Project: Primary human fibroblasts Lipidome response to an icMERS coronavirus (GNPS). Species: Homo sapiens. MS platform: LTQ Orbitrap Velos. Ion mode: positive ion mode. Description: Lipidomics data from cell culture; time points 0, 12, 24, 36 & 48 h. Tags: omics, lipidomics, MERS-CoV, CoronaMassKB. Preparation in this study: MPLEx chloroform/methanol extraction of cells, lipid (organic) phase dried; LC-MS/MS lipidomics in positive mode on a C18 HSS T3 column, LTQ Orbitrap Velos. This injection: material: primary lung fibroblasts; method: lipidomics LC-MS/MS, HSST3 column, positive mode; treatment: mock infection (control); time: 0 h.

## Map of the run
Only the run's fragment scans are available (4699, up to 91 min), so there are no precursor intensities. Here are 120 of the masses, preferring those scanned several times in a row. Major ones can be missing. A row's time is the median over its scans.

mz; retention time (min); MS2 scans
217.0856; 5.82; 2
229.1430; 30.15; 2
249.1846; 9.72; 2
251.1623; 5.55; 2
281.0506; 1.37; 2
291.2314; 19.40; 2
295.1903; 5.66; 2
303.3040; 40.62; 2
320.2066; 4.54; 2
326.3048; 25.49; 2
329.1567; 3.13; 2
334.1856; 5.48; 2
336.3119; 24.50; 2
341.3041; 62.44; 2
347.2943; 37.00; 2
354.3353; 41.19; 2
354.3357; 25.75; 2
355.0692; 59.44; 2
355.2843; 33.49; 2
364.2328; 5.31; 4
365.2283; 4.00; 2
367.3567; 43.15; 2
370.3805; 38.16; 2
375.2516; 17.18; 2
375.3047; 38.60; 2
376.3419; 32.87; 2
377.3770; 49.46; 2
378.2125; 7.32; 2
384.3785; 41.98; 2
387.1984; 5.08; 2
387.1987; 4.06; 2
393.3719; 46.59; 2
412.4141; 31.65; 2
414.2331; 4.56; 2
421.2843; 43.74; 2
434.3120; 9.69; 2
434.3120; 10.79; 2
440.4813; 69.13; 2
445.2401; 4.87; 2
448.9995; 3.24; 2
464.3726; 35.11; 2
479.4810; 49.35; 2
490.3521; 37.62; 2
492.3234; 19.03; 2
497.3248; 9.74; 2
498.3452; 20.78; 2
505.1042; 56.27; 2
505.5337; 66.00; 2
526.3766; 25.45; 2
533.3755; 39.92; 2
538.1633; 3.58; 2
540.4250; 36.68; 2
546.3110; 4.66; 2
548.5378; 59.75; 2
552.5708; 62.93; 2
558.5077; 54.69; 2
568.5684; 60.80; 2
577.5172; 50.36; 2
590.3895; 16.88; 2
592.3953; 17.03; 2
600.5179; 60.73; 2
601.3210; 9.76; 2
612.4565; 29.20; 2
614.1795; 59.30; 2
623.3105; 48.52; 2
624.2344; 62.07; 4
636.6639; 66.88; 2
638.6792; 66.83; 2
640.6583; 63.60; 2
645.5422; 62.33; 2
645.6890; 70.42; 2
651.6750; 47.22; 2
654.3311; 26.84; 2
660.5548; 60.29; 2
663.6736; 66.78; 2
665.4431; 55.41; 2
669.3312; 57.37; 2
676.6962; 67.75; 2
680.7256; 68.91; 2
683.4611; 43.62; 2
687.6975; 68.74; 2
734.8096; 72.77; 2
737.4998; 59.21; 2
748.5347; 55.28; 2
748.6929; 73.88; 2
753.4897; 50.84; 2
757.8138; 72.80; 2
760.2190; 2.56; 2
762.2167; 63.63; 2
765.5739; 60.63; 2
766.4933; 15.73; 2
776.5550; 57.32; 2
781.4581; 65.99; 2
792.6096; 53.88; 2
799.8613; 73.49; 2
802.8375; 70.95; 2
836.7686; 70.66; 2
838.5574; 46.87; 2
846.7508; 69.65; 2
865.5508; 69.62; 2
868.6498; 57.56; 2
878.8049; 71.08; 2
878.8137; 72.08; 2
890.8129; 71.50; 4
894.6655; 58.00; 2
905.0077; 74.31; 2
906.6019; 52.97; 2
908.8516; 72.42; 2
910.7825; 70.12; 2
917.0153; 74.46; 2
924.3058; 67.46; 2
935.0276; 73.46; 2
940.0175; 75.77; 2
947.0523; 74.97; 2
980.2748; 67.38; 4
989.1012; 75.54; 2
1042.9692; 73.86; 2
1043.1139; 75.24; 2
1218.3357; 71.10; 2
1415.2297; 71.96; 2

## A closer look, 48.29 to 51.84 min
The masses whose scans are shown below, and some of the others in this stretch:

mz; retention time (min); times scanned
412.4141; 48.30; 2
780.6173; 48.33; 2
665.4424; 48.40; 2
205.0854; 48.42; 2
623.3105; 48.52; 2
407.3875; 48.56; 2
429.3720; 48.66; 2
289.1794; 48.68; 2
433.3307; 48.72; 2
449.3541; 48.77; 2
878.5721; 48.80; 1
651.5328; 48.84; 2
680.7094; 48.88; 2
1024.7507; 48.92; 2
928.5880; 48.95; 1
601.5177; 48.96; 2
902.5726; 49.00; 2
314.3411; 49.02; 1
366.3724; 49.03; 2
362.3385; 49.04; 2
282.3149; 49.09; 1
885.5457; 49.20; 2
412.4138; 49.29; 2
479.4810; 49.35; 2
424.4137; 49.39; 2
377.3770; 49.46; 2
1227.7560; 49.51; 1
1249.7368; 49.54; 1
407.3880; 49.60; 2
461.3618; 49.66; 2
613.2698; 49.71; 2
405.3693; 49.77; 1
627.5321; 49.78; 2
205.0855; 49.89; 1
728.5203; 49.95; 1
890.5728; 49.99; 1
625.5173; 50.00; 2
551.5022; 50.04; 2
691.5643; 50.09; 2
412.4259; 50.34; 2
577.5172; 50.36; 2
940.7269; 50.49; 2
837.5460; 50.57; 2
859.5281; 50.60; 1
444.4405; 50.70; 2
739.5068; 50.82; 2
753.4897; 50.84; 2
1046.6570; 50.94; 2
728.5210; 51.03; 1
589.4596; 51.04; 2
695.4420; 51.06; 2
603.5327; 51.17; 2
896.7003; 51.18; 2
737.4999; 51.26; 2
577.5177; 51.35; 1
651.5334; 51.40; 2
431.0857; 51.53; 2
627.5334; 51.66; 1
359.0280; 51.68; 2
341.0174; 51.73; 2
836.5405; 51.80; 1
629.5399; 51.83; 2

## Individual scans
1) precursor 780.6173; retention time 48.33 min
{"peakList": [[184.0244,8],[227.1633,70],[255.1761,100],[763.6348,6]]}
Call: The ion is C42H86NO11+. This scan alone may not settle the call.

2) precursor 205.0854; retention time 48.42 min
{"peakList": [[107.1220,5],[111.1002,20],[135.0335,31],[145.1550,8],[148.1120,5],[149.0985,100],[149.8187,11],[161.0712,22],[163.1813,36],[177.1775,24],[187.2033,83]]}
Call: The ion is C12H13O3+. This scan alone may not settle the call. Much of the strong signal is not assigned to this ion.

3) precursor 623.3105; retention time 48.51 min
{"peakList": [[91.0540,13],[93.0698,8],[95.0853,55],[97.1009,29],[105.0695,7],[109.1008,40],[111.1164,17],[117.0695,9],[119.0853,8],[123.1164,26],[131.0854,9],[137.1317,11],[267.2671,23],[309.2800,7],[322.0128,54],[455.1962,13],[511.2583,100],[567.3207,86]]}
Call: Low-mass fragments fit 137.1317 C10H17+, 131.0854 C10H11+, 123.1164 C9H15+, 119.0853 C9H11+, 117.0695 C9H9+, 111.1164 C8H15+, 109.1008 C8H13+, 105.0695 C8H9+, 97.1009 C7H13+, 95.0853 C7H11+, 93.0698 C7H9+, 91.0540 C7H7+. Formula: undetermined. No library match.

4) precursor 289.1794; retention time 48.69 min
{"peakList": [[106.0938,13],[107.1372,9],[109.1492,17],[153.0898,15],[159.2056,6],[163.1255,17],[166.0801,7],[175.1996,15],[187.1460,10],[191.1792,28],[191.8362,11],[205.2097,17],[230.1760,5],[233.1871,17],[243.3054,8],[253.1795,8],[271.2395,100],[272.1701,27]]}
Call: Best ion formula, uncertain: C18H25O3+. Much of the strong signal is not assigned to this ion.

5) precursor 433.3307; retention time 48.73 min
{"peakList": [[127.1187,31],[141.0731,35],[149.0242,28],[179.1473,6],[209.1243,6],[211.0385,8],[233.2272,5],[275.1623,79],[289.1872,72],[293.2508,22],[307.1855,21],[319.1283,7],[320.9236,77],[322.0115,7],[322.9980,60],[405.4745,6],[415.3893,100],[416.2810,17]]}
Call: Best ion formula, uncertain: C27H45O4+. Much of the strong signal is not assigned to this ion.

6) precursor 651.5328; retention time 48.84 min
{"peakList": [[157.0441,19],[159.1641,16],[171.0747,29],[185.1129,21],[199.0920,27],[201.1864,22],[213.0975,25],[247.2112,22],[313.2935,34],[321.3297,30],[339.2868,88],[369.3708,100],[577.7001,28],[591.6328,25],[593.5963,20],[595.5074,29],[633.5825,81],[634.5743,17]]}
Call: Best ion formula, uncertain: C43H71O4+. This scan alone may not settle the call.

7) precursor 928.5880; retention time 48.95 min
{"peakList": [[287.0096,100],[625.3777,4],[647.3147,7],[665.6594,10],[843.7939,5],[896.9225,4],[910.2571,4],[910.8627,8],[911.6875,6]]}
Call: A weak lead: PI 40:6, C49H83O13P, [M+NH4]+. This scan alone may not settle the call.
Annotated peaks:
- 665.6594 = C47H85O+
- 647.3147 = C31H52O12P+
- 287.0096 = C14H8O5P+

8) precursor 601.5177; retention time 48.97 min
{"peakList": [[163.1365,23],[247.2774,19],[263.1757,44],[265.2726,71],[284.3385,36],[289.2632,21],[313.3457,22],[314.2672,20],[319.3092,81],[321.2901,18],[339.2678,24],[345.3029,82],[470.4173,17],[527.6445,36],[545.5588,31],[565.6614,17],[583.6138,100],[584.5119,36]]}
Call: Best ion formula, uncertain: C39H69O4+. This scan alone may not settle the call.

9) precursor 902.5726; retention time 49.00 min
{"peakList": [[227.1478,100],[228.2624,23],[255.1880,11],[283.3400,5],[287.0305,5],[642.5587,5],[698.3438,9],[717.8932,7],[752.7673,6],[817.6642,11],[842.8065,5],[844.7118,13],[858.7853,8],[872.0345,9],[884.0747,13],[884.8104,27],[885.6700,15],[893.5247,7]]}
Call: Best ion formula, uncertain: C47H85NO13P+. This ion alone may not settle the call. Much of the strong signal is not assigned to this ion.

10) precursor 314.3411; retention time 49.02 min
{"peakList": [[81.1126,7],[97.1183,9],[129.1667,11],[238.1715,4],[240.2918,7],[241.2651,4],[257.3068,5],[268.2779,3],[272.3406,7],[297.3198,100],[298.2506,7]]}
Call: Best ion formula, uncertain: C20H44NO+. Much of the strong signal is not assigned to this ion.

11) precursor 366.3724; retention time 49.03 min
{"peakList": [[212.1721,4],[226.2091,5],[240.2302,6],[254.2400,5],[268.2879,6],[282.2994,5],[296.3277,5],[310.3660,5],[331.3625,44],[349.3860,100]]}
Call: The ion is C24H48NO+. This scan alone may not settle the call. Much of the strong signal is not assigned to this ion.

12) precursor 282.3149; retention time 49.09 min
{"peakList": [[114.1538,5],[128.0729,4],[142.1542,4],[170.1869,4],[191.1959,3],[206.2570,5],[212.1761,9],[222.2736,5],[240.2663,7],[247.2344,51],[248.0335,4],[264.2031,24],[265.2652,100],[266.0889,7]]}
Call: Best ion formula, uncertain: C19H40N+. Much of the strong signal is not assigned to this ion.

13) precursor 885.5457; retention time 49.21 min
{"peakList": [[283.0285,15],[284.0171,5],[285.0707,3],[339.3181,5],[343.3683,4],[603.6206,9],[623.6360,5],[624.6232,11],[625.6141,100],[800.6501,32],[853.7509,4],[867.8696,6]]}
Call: Best ion formula, uncertain: C47H82O13P+. This ion alone may not settle the call. Much of the strong signal is not assigned to this ion.

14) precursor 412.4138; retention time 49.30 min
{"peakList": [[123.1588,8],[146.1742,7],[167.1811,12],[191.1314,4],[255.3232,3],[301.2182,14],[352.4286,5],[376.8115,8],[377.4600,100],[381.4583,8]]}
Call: Best ion formula, uncertain: C26H54NO2+. This scan alone may not settle the call. Much of the strong signal is not assigned to this ion.

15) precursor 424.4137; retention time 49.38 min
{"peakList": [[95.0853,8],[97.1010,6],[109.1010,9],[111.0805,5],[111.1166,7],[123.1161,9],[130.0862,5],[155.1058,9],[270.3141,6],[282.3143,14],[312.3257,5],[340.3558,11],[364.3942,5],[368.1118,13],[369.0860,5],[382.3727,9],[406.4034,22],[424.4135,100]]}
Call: The ion is C27H54NO2+. This scan alone may not settle the call.
Annotated peaks:
- 424.4135 = C27H54NO2+ precursor
- 406.4034 = C27H52NO+ loss of H2O
- 364.3942 = C25H50N+ loss of C2H4O2
- 340.3558 = C22H46NO+ loss of C5H8O
- 312.3257 = C20H42NO+ loss of C7H12O
- 282.3143 = C19H40N+ loss of C8H14O2
- 270.3141 = C18H40N+ loss of C9H14O2
- 155.1058 = C9H15O2+
- 130.0862 = C6H12NO2+
- 123.1161 = C9H15+
- 111.1166 = C8H15+
- 111.0805 = C7H11O+
- 109.1010 = C8H13+
- 97.1010 = C7H13+
- 95.0853 = C7H11+

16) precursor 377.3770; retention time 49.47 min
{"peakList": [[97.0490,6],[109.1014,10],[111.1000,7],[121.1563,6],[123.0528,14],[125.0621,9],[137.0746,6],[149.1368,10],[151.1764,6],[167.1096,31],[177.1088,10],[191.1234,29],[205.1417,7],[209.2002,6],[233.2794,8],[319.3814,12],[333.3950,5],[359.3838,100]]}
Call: Best ion formula, uncertain: C26H49O+. This scan alone may not settle the call. Much of the strong signal is not assigned to this ion.

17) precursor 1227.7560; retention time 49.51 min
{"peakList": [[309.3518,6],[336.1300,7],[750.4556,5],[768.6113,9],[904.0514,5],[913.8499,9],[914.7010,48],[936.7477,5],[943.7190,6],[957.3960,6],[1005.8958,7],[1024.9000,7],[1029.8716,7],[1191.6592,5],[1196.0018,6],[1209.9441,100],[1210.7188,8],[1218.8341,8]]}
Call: Best ion formula, uncertain: C60H111N2O23+. This ion alone may not settle the call. Much of the strong signal is not assigned to this ion.

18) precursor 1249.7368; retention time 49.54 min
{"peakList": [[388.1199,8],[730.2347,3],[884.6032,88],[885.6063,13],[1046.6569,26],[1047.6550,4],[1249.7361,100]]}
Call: Tentatively CCCCCCCCCCCCCC=CC(O)C(COC1OC(CO)C(OC2OC(CO)C(OC3OC(CO)C(O)C(O)C3NC(C)=O)C(OC3OC(CO)C(O)C(O)C3O)C2O)C(O)C1O)NC(=O)CCCCCCCCCCCCCCC or a related isomer (C60H110N2O23, [M+Na]+). Class: Sphingolipids.
Annotated peaks:
- 1249.7361 = C60H110N2NaO23+ precursor
- 1046.6569 = C52H97NNaO18+
- 388.1199 = C14H23NNaO10+

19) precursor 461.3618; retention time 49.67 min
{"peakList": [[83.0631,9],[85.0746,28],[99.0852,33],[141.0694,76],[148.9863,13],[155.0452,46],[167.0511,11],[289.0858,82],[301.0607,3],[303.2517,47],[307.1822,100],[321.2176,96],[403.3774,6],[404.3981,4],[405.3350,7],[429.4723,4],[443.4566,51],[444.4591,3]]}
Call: The ion is C29H49O4+. This scan alone may not settle the call. Much of the strong signal is not assigned to this ion.

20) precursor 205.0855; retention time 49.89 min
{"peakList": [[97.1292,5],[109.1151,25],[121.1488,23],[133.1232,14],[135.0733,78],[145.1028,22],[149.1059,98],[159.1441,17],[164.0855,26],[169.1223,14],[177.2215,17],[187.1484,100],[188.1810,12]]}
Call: The ion is C12H13O3+. This scan alone may not settle the call. Much of the strong signal is not assigned to this ion.

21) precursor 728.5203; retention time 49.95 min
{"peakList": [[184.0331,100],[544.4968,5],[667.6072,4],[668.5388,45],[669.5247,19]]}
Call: Best ion formula, uncertain: C40H75NO8P+. This scan alone may not settle the call.

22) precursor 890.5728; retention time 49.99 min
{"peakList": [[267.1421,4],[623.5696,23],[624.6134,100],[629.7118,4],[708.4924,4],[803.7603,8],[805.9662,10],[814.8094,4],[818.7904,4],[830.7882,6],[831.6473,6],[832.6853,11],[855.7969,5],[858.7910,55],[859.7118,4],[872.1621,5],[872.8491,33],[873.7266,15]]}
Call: Best ion formula, uncertain: C46H85NO13P+.

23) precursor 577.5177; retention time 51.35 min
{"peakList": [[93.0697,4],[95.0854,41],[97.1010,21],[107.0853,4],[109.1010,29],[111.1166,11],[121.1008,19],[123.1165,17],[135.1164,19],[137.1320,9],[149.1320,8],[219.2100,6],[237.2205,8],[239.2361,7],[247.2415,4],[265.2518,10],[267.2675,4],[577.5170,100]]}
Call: The ion is C37H69O4+. Class: Glycerolipids.
Annotated peaks:
- 577.5170 = C37H69O4+ precursor
- 267.2675 = C18H35O+
- 265.2518 = C18H33O+
- 247.2415 = C18H31+
- 239.2361 = C16H31O+
- 237.2205 = C16H29O+
- 219.2100 = C16H27+
- 149.1320 = C11H17+
- 137.1320 = C10H17+
- 135.1164 = C10H15+
- 123.1165 = C9H15+
- 121.1008 = C9H13+
- 111.1166 = C8H15+
- 109.1010 = C8H13+
- 107.0853 = C8H11+
- 97.1010 = C7H13+
- 95.0854 = C7H11+
- 93.0697 = C7H9+

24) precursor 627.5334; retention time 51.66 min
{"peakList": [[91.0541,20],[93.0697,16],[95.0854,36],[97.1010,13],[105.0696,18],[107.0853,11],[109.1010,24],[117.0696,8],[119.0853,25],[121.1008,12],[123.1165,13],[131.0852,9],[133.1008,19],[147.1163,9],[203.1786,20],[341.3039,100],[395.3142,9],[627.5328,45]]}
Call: C41H71O4+; most likely C41H72O5 as [M+H-H2O]+. No structure assigned. Class: Glycerolipids.
Annotated peaks:
- 627.5328 = C41H71O4+ precursor
- 395.3142 = C24H43O4+
- 341.3039 = C21H41O3+
- 203.1786 = C15H23+
- 147.1163 = C11H15+
- 133.1008 = C10H13+
- 131.0852 = C10H11+
- 123.1165 = C9H15+
- 121.1008 = C9H13+
- 119.0853 = C9H11+
- 117.0696 = C9H9+
- 109.1010 = C8H13+
- 107.0853 = C8H11+
- 105.0696 = C8H9+
- 97.1010 = C7H13+
- 95.0854 = C7H11+
- 93.0697 = C7H9+
- 91.0541 = C7H7+

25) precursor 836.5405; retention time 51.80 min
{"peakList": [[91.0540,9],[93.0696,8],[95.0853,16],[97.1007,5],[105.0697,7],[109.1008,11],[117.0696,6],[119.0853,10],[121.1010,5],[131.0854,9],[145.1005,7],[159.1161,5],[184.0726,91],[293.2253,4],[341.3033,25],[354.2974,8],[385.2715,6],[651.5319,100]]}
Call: Lipid: PS 40:6 (C46H78NO10P, [M+H]+).
Annotated peaks:
- 354.2974 = C21H40NO3+
- 341.3033 = C21H41O3+
- 159.1161 = C12H15+
- 145.1005 = C11H13+
- 131.0854 = C10H11+
- 121.1010 = C9H13+
- 119.0853 = C9H11+
- 117.0696 = C9H9+
- 109.1008 = C8H13+
- 105.0697 = C8H9+
- 97.1007 = C7H13+
- 95.0853 = C7H11+
- 93.0696 = C7H9+
- 91.0540 = C7H7+

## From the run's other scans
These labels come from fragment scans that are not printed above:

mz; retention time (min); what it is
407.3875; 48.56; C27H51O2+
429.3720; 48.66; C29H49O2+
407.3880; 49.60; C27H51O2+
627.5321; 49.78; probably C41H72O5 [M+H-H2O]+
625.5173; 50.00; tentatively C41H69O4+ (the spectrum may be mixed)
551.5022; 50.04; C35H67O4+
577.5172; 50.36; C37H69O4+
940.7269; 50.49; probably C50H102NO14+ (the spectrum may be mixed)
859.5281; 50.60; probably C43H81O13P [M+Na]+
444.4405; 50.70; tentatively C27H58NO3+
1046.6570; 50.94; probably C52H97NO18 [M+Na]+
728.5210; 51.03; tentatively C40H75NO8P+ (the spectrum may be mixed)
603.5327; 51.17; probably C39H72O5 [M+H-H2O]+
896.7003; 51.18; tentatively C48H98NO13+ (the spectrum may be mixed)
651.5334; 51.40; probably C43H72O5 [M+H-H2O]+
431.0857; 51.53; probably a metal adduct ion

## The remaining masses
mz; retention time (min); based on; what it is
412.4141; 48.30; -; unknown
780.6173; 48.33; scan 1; probably C42H86NO11+
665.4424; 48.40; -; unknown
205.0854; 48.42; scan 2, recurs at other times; probably C12H13O3+ (the spectrum may be mixed) (perhaps background, or a peak's tail)
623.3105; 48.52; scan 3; unknown
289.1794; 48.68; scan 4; tentatively C18H25O3+ (the spectrum may be mixed)
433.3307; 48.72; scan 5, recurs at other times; tentatively C27H45O4+ (the spectrum may be mixed) (perhaps background, or a peak's tail)
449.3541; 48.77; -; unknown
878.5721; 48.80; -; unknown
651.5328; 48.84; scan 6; tentatively C43H71O4+
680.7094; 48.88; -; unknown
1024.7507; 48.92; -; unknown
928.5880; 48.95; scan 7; tentatively PI 40:6, C49H83O13P [M+NH4]+
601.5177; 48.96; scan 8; tentatively C39H69O4+
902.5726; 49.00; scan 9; tentatively C47H85NO13P+ (the spectrum may be mixed)
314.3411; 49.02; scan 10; tentatively C20H44NO+ (the spectrum may be mixed)
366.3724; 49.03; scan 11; probably C24H48NO+ (the spectrum may be mixed)
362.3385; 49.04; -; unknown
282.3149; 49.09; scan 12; tentatively C19H40N+ (the spectrum may be mixed)
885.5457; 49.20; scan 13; tentatively C47H82O13P+ (the spectrum may be mixed)
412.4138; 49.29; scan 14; tentatively C26H54NO2+ (the spectrum may be mixed)
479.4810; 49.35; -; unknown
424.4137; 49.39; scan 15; probably C27H54NO2+
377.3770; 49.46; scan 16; tentatively C26H49O+ (the spectrum may be mixed)
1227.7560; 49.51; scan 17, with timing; probably [M+H]+ of the molecule that gives 1249.7368 (C60H110N2O23)
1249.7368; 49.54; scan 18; tentatively CCCCCCCCCCCCCC=CC(O)C(COC1OC(CO)C(OC2OC(CO)C(OC3OC(CO)C(O)C(O)C3NC(C)=O)C(OC3OC(CO)C(O)C(O)C3O)C2O)C(O)C1O)NC(=O)CCCCCCCCCCCCCCC or an isomer, C60H110N2O23 [M+Na]+
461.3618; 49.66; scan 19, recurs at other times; probably C29H49O4+ (the spectrum may be mixed) (perhaps background, or a peak's tail)
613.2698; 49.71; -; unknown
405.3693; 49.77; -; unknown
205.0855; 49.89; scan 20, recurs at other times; probably C12H13O3+ (the spectrum may be mixed) (perhaps background, or a peak's tail)
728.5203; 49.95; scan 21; tentatively C40H75NO8P+
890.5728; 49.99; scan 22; tentatively C46H85NO13P+
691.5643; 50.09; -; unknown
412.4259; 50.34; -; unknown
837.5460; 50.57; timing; probably [M+H]+ of the molecule that gives 859.5281 (C43H81O13P)
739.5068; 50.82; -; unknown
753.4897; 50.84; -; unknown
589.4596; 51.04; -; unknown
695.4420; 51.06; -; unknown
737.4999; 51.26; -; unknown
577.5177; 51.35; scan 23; C37H69O4+
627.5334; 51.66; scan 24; probably C41H72O5 [M+H-H2O]+
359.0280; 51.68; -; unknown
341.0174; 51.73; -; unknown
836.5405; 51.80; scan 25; PS 40:6, C46H78NO10P [M+H]+
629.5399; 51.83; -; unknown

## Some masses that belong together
- At 49.54 min, 2 masses probably come from one molecule, tentatively CCCCCCCCCCCCCC=CC(O)C(COC1OC(CO)C(OC2OC(CO)C(OC3OC(CO)C(O)C(O)C3NC(C)=O)C(OC3OC(CO)C(O)C(O)C3O)C2O)C(O)C1O)NC(=O)CCCCCCCCCCCCCCC or an isomer (C60H110N2O23): 1249.7368 [M+Na]+ and 1227.7560 [M+H]+.
- At 50.60 min, 2 masses probably come from one molecule, C43H81O13P: 859.5281 [M+Na]+ and 837.5460 [M+H]+.